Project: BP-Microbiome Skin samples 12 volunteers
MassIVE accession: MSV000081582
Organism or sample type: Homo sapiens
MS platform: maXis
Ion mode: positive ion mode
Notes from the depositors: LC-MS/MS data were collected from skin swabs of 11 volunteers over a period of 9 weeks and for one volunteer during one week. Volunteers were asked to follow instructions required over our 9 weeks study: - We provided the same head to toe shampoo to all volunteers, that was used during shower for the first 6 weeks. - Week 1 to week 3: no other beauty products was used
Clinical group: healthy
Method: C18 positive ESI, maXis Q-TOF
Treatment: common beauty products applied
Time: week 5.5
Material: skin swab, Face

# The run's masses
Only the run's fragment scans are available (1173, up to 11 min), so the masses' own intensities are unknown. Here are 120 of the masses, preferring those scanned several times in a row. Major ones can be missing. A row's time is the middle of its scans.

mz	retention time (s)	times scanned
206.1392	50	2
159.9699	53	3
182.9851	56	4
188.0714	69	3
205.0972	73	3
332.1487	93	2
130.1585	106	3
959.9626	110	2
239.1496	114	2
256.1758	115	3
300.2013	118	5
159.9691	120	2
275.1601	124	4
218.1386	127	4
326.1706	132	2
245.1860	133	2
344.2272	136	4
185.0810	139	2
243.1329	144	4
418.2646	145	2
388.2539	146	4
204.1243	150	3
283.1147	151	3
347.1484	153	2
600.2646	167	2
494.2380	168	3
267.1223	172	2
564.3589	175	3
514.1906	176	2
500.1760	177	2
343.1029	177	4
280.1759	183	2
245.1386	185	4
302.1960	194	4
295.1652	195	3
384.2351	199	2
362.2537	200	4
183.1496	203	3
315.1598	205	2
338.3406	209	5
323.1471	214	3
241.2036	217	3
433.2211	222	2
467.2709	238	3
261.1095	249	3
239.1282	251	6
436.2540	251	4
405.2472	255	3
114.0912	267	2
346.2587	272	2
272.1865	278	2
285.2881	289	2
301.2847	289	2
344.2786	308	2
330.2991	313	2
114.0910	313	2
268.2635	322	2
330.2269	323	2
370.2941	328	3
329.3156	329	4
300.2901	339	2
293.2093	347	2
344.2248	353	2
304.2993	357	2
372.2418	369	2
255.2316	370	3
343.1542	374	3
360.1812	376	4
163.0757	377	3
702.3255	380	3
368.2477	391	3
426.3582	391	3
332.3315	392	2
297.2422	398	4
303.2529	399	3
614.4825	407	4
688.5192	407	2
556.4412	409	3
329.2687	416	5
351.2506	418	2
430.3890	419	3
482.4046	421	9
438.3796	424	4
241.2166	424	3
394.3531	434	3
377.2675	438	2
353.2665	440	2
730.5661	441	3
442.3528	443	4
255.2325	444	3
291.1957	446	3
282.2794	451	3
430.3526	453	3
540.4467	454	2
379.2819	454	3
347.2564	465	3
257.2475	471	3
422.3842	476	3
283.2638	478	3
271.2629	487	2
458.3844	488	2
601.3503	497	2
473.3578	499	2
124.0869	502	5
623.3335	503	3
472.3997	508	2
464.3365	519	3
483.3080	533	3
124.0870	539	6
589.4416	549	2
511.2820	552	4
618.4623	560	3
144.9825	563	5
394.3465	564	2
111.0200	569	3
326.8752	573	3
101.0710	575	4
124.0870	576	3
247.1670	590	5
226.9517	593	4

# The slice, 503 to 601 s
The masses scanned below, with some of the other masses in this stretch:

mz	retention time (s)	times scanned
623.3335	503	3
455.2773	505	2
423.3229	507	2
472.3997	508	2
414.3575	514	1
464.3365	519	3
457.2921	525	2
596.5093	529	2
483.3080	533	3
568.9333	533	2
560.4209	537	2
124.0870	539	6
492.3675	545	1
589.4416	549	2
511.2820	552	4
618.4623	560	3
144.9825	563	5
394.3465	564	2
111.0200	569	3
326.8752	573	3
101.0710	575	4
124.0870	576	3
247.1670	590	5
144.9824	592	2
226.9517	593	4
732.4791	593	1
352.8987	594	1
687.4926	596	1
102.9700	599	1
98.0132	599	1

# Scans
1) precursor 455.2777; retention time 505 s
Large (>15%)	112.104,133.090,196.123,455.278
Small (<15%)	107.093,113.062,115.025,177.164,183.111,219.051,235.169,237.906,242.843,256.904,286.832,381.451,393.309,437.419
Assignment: Ion formula probably C26H40NaO5+. This ion alone may not settle the call.

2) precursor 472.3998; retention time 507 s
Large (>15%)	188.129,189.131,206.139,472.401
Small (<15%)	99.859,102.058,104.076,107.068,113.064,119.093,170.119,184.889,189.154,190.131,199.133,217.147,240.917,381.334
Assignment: Ion formula probably C27H54NO5+. Estimated probability 0.57.
Annotated peaks:
472.401 precursor
381.334 C24H45O3+ (loss of C3H9NO2)
206.139 C9H20NO4+
199.133 C11H19O3+
188.129 C9H18NO3+
170.119 C9H16NO2+

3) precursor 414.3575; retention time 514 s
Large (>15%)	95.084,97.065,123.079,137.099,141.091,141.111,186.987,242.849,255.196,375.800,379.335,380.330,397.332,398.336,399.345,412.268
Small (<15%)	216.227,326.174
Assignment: Ion formula probably C24H48NO4+. Estimated probability 0.86.
Annotated peaks:
397.332 C24H45O4+ (loss of NH3)
255.196 C15H27O3+
141.091 C8H13O2+
123.079 C8H11O+
97.065 C6H9O+

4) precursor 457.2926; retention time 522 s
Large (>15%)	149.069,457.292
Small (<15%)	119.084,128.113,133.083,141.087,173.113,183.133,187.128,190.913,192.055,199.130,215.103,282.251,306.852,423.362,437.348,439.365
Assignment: Ion formula probably C26H42NaO5+. This ion alone may not settle the call.

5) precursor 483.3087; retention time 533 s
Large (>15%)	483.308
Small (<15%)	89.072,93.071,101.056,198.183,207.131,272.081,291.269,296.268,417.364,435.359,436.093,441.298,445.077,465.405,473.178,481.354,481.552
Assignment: Losses from the precursor: C2H2O to 441.298. By mass alone: 93.071 C7H9+, 89.072 C3H9N2O+.

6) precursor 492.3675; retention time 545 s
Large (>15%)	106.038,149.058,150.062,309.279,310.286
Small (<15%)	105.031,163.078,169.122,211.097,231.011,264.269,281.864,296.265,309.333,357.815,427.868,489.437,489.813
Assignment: Ion formula probably C29H50NO5+. Estimated probability 0.81.
Annotated peaks:
309.279 C20H37O2+
264.269 C18H34N+
211.097 C11H15O4+
169.122 C10H17O2+
149.058 C9H9O2+

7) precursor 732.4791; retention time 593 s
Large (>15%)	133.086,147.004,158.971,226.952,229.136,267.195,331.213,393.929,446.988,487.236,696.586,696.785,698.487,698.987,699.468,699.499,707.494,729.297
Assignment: Losses from the precursor: H2S to 698.487.

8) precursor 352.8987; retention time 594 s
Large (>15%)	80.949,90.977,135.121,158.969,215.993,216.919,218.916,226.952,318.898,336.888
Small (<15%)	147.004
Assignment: Likely inorganic or metal-containing ion. This scan alone may not settle the call. Estimated probability 0.73.

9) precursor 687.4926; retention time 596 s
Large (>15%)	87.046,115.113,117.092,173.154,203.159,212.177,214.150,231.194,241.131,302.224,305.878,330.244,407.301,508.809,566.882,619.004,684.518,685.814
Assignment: By mass alone: 117.092 C6H13O2+, 115.113 C7H15O+.

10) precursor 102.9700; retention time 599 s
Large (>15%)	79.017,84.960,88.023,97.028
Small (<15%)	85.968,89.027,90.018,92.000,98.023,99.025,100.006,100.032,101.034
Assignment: Losses from the precursor: H2O to 84.960.

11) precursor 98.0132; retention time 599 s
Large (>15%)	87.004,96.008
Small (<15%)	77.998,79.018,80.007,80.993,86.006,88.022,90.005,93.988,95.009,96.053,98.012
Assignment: No annotation.

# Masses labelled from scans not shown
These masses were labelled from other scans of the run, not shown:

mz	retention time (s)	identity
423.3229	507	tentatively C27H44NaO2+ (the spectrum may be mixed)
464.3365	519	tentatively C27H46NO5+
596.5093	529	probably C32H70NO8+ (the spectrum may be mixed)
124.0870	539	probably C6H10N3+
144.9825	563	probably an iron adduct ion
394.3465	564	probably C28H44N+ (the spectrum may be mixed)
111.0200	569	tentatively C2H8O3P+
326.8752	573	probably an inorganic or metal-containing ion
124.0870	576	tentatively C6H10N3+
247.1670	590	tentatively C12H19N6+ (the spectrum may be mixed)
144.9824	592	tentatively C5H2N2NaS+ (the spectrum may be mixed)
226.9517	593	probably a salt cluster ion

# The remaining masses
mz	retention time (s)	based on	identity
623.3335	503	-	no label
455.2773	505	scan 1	tentatively C26H40NaO5+
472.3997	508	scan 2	tentatively C27H54NO5+
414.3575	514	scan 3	tentatively C24H48NO4+
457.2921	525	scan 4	tentatively C26H42NaO5+
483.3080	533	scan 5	no label
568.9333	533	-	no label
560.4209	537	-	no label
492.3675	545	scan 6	tentatively C29H50NO5+
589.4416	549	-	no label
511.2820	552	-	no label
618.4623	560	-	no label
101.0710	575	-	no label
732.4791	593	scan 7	no label
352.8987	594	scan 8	probably an inorganic or metal-containing ion
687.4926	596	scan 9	no label
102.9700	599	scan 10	no label
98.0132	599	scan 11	no label